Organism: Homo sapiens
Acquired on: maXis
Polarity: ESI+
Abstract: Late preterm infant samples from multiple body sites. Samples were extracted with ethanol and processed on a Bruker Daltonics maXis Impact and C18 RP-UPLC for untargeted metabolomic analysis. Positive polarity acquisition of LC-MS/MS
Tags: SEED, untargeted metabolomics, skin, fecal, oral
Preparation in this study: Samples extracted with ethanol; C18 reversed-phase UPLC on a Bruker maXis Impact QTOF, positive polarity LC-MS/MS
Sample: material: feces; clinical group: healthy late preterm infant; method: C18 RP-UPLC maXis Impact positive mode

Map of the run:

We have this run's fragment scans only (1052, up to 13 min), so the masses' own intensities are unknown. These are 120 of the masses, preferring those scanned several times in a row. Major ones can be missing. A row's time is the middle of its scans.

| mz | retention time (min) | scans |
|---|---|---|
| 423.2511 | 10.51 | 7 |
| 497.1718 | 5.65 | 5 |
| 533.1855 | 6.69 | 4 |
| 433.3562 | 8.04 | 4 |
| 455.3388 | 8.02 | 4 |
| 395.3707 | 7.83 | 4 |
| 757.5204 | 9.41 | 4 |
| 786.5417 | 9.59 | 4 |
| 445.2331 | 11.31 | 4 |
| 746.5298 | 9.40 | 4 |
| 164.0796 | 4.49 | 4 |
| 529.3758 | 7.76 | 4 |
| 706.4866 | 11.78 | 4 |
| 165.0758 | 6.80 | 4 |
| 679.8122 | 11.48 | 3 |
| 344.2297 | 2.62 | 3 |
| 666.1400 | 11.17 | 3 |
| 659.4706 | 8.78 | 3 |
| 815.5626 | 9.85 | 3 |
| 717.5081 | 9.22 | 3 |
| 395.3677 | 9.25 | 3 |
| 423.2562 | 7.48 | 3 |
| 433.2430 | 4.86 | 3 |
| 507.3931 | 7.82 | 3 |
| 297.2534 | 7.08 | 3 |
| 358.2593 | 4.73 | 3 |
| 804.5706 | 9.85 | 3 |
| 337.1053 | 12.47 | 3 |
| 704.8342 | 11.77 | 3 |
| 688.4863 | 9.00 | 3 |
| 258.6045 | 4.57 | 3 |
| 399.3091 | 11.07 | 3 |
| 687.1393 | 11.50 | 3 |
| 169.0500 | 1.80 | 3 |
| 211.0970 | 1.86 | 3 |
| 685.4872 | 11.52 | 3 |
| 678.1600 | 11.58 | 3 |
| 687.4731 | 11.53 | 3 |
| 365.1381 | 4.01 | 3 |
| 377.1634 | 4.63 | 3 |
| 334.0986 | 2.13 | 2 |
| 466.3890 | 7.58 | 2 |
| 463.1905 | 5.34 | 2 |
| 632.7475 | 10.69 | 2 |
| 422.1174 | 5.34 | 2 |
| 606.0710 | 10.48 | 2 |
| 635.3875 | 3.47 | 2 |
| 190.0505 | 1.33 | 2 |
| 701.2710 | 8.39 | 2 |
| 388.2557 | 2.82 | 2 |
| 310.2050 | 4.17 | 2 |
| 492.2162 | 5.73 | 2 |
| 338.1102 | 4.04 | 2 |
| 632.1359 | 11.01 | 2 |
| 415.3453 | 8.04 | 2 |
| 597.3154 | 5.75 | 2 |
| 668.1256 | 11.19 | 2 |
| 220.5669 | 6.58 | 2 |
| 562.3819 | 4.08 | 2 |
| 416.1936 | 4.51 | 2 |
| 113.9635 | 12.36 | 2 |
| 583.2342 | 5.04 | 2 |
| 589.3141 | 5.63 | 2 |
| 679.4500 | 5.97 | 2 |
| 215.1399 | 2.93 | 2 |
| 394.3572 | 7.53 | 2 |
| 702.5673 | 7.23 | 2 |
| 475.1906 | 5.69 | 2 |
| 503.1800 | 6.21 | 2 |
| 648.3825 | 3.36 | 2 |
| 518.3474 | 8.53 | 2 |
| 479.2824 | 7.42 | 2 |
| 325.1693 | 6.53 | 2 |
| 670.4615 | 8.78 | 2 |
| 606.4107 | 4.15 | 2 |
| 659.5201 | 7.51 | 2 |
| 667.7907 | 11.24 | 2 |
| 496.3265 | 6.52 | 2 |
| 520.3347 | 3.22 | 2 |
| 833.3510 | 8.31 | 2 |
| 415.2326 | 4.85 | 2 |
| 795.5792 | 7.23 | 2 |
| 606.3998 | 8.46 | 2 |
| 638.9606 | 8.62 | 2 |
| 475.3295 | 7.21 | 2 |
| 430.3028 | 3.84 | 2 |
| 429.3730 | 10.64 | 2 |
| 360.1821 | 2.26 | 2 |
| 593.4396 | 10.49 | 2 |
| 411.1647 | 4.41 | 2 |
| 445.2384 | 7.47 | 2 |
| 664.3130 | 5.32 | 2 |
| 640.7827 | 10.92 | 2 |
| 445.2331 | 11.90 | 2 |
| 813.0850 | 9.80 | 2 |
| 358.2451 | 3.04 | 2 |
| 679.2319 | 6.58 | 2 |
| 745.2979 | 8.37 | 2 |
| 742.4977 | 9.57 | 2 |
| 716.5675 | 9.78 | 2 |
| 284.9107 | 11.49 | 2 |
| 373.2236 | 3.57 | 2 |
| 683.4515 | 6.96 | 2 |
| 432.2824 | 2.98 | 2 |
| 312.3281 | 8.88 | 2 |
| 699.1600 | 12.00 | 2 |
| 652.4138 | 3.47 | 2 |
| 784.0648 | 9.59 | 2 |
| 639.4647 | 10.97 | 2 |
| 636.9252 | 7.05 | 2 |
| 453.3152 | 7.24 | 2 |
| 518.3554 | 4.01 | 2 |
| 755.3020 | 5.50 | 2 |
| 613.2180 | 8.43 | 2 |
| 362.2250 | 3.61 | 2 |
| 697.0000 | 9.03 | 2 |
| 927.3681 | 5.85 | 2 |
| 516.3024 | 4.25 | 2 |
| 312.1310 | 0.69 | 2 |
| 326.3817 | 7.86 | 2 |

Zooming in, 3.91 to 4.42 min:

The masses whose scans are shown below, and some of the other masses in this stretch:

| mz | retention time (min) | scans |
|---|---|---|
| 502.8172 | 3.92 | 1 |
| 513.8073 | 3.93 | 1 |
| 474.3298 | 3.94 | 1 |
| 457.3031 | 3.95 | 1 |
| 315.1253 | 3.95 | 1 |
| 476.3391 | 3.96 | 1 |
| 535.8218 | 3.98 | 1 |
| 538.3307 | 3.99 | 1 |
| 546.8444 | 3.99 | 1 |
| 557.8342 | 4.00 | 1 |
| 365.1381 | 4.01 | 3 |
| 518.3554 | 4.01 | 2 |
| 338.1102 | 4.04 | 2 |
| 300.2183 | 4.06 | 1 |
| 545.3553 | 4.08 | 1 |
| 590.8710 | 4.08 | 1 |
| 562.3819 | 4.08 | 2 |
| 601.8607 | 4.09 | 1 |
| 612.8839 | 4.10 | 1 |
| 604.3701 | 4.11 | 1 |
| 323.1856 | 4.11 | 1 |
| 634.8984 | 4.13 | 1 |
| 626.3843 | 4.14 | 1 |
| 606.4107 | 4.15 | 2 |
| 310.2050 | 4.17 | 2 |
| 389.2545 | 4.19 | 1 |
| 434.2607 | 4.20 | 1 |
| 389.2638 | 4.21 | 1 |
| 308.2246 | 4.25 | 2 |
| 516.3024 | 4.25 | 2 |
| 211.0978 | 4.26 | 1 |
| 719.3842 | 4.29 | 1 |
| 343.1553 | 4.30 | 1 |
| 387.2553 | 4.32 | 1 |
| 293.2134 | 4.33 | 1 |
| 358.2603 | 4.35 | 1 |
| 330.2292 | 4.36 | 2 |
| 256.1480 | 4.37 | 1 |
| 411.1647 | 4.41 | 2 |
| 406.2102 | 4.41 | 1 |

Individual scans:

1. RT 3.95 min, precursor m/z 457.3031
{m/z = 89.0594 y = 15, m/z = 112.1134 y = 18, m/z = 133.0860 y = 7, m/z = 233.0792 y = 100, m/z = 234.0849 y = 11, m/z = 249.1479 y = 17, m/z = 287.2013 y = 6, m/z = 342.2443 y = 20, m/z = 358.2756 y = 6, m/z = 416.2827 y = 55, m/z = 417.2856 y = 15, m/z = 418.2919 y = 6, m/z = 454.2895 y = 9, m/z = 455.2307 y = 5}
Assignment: Ion formula C21H45O10+; adduct and structure open. A better scan would help confirm this.

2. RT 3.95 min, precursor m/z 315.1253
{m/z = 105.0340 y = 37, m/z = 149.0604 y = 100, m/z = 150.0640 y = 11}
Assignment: Peaks explained: 149.0604 C9H9O2+, 105.0340 C7H5O+. Tentatively Diethylene glycol dibenzoate, O=C(OCCOCCOC(=O)c1ccccc1)c1ccccc1 (C18H18O5, [M+H]+). (p = 0.56).
Structure candidates for C18H18O5 [M+H]+, most likely first: Diethylene glycol dibenzoate, O=C(OCCOCCOC(=O)c1ccccc1)c1ccccc1, p=56% | none of these, p=44%

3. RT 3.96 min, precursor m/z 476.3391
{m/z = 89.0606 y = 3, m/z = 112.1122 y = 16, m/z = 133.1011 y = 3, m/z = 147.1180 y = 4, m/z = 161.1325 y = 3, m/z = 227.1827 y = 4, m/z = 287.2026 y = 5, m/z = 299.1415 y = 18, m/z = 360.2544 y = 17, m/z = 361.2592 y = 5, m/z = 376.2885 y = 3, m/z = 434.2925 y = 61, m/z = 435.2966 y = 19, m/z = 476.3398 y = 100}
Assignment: Precursor loses C3H6 to 434.2925. Formula candidates: C28H46NO5+, score 0.60. Assuming C28H46NO5+: fragment formulas: 434.2925 C25H40NO5+, 360.2544 C22H34NO3+, 287.2026 C19H27O2+, 112.1122 C7H14N+.

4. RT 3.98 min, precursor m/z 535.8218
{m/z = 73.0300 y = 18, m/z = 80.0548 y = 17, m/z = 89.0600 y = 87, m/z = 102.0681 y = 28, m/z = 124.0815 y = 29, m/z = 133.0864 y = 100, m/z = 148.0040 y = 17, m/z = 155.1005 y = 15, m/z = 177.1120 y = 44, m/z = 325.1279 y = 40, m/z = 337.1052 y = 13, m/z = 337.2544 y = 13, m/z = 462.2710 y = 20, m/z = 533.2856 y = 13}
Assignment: Fragments with one fitting formula: 89.0600 C4H9O2+. Possible markers: 89.0600 (polyethylene glycol unit).

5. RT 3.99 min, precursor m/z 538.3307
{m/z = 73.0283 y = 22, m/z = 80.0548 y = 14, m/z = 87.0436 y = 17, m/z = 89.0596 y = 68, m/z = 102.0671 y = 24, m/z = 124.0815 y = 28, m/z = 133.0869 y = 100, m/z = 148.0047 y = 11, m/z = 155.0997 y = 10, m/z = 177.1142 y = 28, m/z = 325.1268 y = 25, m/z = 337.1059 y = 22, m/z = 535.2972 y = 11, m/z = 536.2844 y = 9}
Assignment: Fragments with one fitting formula: 89.0596 C4H9O2+, 87.0436 C4H7O2+, 73.0283 C3H5O2+. Possible markers: 89.0596 (polyethylene glycol unit).

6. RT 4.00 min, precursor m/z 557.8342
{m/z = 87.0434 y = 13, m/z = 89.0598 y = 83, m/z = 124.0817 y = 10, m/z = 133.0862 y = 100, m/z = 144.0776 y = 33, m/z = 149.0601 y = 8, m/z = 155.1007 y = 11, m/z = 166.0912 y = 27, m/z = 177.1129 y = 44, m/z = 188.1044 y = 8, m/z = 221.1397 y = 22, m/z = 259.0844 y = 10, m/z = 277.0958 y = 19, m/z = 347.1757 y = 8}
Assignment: Fragments with one fitting formula: 89.0598 C4H9O2+, 87.0434 C4H7O2+. Possible markers: 89.0598 (polyethylene glycol unit).

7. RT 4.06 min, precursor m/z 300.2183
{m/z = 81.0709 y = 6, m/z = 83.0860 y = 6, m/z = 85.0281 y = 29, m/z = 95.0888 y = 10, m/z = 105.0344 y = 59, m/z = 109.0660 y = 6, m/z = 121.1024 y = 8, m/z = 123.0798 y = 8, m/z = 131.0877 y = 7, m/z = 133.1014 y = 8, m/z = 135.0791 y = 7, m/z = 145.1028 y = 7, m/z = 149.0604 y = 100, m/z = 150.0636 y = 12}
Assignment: Ion formula C16H30NO4+; adduct and structure open. A better scan would help confirm this. (p = 0.92)

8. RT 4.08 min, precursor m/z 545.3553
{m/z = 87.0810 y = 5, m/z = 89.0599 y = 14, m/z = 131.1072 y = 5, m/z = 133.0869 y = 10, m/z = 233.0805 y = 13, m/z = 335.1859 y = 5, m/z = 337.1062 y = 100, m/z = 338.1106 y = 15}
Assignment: Tentative composition C25H53O12+. This ion alone may not settle the call. Some main peaks are unassigned, so the spectrum may be mixed.

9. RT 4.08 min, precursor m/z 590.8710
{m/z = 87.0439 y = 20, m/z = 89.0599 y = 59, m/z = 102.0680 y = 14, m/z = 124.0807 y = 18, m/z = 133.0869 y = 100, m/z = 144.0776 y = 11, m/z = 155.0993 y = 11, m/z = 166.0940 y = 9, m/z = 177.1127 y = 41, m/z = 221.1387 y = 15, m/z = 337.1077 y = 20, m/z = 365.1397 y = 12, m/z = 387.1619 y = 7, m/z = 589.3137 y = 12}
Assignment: Fragments with one fitting formula: 89.0599 C4H9O2+, 87.0439 C4H7O2+. Possible markers: 89.0599 (polyethylene glycol unit).

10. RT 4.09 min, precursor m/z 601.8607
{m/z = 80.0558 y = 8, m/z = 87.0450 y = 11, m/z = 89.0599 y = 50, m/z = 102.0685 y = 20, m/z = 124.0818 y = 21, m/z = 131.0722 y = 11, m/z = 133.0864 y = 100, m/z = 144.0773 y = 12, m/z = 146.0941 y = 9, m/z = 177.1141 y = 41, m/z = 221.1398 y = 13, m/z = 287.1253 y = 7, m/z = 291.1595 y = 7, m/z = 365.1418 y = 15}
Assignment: Fragments with one fitting formula: 89.0599 C4H9O2+, 87.0450 C4H7O2+. Possible markers: 89.0599 (polyethylene glycol unit).

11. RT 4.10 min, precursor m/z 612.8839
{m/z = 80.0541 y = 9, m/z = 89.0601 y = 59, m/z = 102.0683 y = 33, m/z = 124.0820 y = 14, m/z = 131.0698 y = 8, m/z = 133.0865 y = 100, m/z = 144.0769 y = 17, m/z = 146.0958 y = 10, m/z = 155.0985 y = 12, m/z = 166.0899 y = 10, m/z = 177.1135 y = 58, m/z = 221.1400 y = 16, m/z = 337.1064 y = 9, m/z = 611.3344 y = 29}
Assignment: Fragments with one fitting formula: 89.0601 C4H9O2+. Possible markers: 89.0601 (polyethylene glycol unit).

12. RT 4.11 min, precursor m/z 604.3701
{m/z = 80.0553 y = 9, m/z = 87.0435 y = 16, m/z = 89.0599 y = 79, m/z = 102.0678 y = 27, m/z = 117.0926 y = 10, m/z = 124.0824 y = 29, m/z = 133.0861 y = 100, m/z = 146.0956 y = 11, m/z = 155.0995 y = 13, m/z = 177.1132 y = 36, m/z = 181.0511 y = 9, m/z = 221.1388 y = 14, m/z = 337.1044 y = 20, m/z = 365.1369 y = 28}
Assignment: Fragments with one fitting formula: 89.0599 C4H9O2+, 87.0435 C4H7O2+. Possible markers: 89.0599 (polyethylene glycol unit).

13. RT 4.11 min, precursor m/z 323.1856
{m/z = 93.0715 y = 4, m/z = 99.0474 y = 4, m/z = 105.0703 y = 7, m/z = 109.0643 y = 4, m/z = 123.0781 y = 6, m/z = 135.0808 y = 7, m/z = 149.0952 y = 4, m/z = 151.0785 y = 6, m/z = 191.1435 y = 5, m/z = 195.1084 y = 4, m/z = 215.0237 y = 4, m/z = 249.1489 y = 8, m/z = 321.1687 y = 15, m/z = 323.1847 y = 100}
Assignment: Precursor loses C5H8O4 to 191.1435. Tentative composition C18H27O5+.

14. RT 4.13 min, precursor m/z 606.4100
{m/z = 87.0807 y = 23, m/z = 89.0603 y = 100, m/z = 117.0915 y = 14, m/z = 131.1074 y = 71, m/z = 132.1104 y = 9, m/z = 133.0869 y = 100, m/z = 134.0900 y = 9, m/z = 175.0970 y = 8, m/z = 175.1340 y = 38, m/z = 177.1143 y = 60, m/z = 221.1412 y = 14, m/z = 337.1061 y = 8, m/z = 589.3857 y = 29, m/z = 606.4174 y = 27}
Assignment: Precursor loses NH3 to 589.3857. Tentative composition C27H60NO13+. (p = 0.87) Class: Organooxygen compounds. A better scan would help confirm this.

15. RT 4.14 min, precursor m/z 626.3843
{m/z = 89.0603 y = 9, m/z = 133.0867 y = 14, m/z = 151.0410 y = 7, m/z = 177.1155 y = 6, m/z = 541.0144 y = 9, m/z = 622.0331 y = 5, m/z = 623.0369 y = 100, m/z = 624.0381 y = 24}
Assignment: Fragments with one fitting formula: 133.0867 C6H13O3+, 89.0603 C4H9O2+.

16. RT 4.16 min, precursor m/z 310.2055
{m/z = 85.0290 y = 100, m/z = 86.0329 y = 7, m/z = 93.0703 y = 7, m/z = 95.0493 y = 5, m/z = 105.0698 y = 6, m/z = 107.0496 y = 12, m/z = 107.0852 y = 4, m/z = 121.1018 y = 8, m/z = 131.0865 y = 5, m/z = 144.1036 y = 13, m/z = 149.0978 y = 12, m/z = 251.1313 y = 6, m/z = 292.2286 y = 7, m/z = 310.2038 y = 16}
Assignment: Fragments with one fitting formula: 121.1018 C9H13+, 105.0698 C8H9+, 93.0703 C7H9+, 85.0290 C4H5O2+. Formula candidates: C14H32NO4S+, score 0.12.

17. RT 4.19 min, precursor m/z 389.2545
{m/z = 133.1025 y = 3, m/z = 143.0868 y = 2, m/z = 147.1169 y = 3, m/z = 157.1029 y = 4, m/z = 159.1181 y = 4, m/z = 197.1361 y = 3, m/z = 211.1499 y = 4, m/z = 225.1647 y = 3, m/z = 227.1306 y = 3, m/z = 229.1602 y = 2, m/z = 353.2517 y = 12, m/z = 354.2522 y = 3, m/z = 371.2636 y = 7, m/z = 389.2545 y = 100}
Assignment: Fragments with one fitting formula: 159.1181 C12H15+, 147.1169 C11H15+, 143.0868 C11H11+, 133.1025 C10H13+.

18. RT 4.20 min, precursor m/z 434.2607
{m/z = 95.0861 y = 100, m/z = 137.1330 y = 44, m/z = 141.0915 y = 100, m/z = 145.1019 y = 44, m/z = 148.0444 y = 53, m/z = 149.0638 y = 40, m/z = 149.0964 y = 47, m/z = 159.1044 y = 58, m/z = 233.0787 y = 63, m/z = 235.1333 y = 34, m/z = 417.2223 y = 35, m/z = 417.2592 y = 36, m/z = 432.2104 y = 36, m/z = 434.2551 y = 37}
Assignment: Fragments with one fitting formula: 145.1019 C11H13+, 137.1330 C10H17+, 95.0861 C7H11+.

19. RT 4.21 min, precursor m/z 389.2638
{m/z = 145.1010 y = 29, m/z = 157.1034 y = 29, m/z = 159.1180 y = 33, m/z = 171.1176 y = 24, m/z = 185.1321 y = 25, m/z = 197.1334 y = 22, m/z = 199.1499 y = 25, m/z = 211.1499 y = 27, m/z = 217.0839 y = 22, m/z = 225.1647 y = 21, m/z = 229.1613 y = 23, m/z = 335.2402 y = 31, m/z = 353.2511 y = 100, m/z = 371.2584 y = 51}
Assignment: Fragments with one fitting formula: 171.1176 C13H15+, 159.1180 C12H15+, 145.1010 C11H13+.

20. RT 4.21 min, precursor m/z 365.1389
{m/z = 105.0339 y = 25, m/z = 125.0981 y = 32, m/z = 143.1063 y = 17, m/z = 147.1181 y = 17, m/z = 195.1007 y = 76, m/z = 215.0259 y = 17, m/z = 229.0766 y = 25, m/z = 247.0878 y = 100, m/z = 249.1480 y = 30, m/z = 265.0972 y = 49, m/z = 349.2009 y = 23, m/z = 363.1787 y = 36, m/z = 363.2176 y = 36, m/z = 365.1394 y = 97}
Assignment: Tentative composition C20H22NaO5+. A better scan would help confirm this.

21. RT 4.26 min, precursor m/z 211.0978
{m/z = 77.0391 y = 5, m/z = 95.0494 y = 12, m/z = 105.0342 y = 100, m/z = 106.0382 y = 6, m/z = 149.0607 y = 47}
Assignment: Peaks explained: 149.0607 C9H9O2+, 105.0342 C7H5O+, 95.0494 C6H7O+, 77.0391 C6H5+. [M+H]+ of C11H14O4, probably 2-(2-Hydroxyethoxy)ethyl benzoate, O=C(OCCOCCO)c1ccccc1. (p = 0.75). Class: Benzene and substituted derivatives.
Structure candidates for C11H14O4 [M+H]+, most likely first: 2-(2-Hydroxyethoxy)ethyl benzoate, O=C(OCCOCCO)c1ccccc1, p=75% | none of these, p=25%

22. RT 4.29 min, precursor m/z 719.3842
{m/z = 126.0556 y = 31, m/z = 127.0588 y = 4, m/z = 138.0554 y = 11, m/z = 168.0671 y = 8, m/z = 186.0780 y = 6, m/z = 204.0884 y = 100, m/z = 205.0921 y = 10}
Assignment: Tentative composition C34H59N2O12S+. (p = 0.50)

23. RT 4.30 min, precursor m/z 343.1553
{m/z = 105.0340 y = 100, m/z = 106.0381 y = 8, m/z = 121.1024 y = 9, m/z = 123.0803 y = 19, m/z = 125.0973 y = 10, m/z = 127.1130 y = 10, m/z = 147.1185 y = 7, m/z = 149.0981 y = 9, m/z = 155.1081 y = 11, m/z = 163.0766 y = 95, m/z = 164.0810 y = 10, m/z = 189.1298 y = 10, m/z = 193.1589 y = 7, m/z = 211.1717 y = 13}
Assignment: Assigned ions: 163.0766 C10H11O2+, 105.0340 C7H5O+. C20H23O5+; most likely C20H22O5 as [M+H]+. No structure assigned. (p = 0.80).
Structure candidates for C20H22O5 [M+H]+, most likely first: Di(propylene glycol) dibenzoate, CC(COCC(C)OC(=O)c1ccccc1)OC(=O)c1ccccc1, p=21% | 3-(3-benzoyloxypropoxy)propyl benzoate, O=C(OCCCOCCCOC(=O)c1ccccc1)c1ccccc1, p=4% | none of these, p=75%

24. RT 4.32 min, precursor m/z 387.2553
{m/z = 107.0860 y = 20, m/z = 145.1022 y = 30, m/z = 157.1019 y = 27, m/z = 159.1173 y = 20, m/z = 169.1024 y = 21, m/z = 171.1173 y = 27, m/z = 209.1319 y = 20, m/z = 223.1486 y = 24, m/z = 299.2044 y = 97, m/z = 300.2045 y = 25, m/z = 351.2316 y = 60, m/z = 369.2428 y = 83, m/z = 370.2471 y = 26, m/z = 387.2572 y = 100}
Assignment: Precursor loses H2O to 369.2428, 2 H2O to 351.2316. Fragments with one fitting formula: 171.1173 C13H15+, 169.1024 C13H13+, 159.1173 C12H15+, 157.1019 C12H13+, 145.1022 C11H13+. Formula candidates: C22H32FN4O+, score 0.09.

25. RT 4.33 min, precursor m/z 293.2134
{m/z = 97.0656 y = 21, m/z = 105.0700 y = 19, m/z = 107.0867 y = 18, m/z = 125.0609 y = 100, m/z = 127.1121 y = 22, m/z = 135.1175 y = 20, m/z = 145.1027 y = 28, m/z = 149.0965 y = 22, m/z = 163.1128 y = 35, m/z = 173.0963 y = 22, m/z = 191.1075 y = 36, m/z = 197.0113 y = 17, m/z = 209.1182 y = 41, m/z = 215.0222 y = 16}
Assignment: Fragments: 209.1182 C12H17O3+, 191.1075 C12H15O2+, 163.1128 C11H15O+, 149.0965 C10H13O+, 127.1121 C8H15O+, 125.0609 C7H9O2+. Tentative composition C18H29O3+. (p = 0.74)

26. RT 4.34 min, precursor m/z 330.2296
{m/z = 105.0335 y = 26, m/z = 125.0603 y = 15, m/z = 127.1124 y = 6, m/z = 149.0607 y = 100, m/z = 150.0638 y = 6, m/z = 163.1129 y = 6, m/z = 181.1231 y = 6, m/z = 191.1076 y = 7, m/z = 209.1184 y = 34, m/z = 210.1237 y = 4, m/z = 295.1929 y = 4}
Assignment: C17H32NO5+; most likely C17H28O5 as [M+NH4]+. No structure assigned. A better scan would help confirm this. (p = 0.75)

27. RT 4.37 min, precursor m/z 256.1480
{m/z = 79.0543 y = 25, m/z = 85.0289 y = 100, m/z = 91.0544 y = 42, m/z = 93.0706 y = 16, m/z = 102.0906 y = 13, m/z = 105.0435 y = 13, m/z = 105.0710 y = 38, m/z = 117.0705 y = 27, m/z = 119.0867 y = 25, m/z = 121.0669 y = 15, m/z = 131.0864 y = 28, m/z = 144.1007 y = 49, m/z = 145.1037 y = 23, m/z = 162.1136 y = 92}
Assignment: Fragments with one fitting formula: 119.0867 C9H11+, 105.0710 C8H9+, 93.0706 C7H9+, 91.0544 C7H7+, 79.0543 C6H7+. Possible markers: 91.0544 (benzyl or tropylium).

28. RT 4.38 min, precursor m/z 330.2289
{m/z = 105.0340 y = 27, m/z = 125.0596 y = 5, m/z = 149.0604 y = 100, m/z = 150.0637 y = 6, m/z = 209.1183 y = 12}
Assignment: C17H32NO5+; most likely C17H28O5 as [M+NH4]+. No structure assigned. A better scan would help confirm this. (p = 0.73)

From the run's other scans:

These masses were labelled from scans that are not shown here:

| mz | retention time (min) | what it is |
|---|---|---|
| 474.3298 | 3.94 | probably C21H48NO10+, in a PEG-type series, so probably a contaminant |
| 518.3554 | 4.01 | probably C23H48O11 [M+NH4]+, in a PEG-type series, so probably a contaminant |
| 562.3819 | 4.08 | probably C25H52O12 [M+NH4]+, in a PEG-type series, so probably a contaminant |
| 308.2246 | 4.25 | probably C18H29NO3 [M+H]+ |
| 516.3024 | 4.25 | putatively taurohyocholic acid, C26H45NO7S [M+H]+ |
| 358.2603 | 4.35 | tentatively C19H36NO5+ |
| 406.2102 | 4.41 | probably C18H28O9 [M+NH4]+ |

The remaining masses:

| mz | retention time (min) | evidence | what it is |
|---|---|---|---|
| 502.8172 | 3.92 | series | probably a PEG-type polymer or detergent, in a series 44.026 Da apart in neutral mass |
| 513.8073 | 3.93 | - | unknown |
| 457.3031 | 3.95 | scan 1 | probably C21H45O10+ |
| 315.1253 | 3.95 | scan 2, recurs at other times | tentatively Diethylene glycol dibenzoate, C18H18O5 [M+H]+, usually a lab contaminant (perhaps background, or a peak's tail) |
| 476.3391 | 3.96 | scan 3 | unknown |
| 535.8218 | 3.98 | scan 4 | unknown |
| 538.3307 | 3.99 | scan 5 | unknown |
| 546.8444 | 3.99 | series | probably a PEG-type polymer or detergent, in a series 44.026 Da apart in neutral mass |
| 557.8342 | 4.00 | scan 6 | unknown |
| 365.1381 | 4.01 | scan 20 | tentatively C20H22NaO5+ |
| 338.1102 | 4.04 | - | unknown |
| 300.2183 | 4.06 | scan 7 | probably C16H30NO4+ |
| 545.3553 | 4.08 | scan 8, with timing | probably [M+H]+ of the molecule that gives 562.3819 (C25H52O12), in a PEG-type series, so probably a contaminant |
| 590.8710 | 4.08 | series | probably a PEG-type polymer or detergent, in a series 44.026 Da apart in neutral mass |
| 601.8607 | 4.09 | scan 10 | unknown |
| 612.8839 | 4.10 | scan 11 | unknown |
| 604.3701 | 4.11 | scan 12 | unknown |
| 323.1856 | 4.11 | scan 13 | tentatively C18H27O5+ |
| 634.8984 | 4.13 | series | probably a PEG-type polymer or detergent, in a series 44.026 Da apart in neutral mass |
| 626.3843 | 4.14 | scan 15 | unknown |
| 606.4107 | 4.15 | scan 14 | tentatively C27H60NO13+, in a PEG-type series, so probably a contaminant |
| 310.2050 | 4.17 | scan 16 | unknown |
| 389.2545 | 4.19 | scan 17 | unknown |
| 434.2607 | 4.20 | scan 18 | unknown |
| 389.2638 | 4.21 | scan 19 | unknown |
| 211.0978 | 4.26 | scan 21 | likely 2-(2-Hydroxyethoxy)ethyl benzoate, C11H14O4 [M+H]+, usually a lab contaminant |
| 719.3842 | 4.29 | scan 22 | tentatively C34H59N2O12S+ |
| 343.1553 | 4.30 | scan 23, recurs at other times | probably C20H22O5 [M+H]+ (perhaps background, or a peak's tail) |
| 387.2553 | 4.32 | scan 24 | unknown |
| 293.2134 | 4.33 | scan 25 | tentatively C18H29O3+ |
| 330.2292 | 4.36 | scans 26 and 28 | probably C17H28O5 [M+NH4]+ |
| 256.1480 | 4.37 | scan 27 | unknown |
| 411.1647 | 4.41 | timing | probably [M+Na]+ of the molecule that gives 406.2102 (C18H28O9) |

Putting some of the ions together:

- At 4.08 min, 2 masses probably come from one molecule, C25H52O12, in a PEG-type series, so probably a contaminant: 562.3819 [M+NH4]+ and 545.3553 [M+H]+.
- At 4.41 min, 2 masses probably come from one molecule, C18H28O9: 406.2102 [M+NH4]+ and 411.1647 [M+Na]+.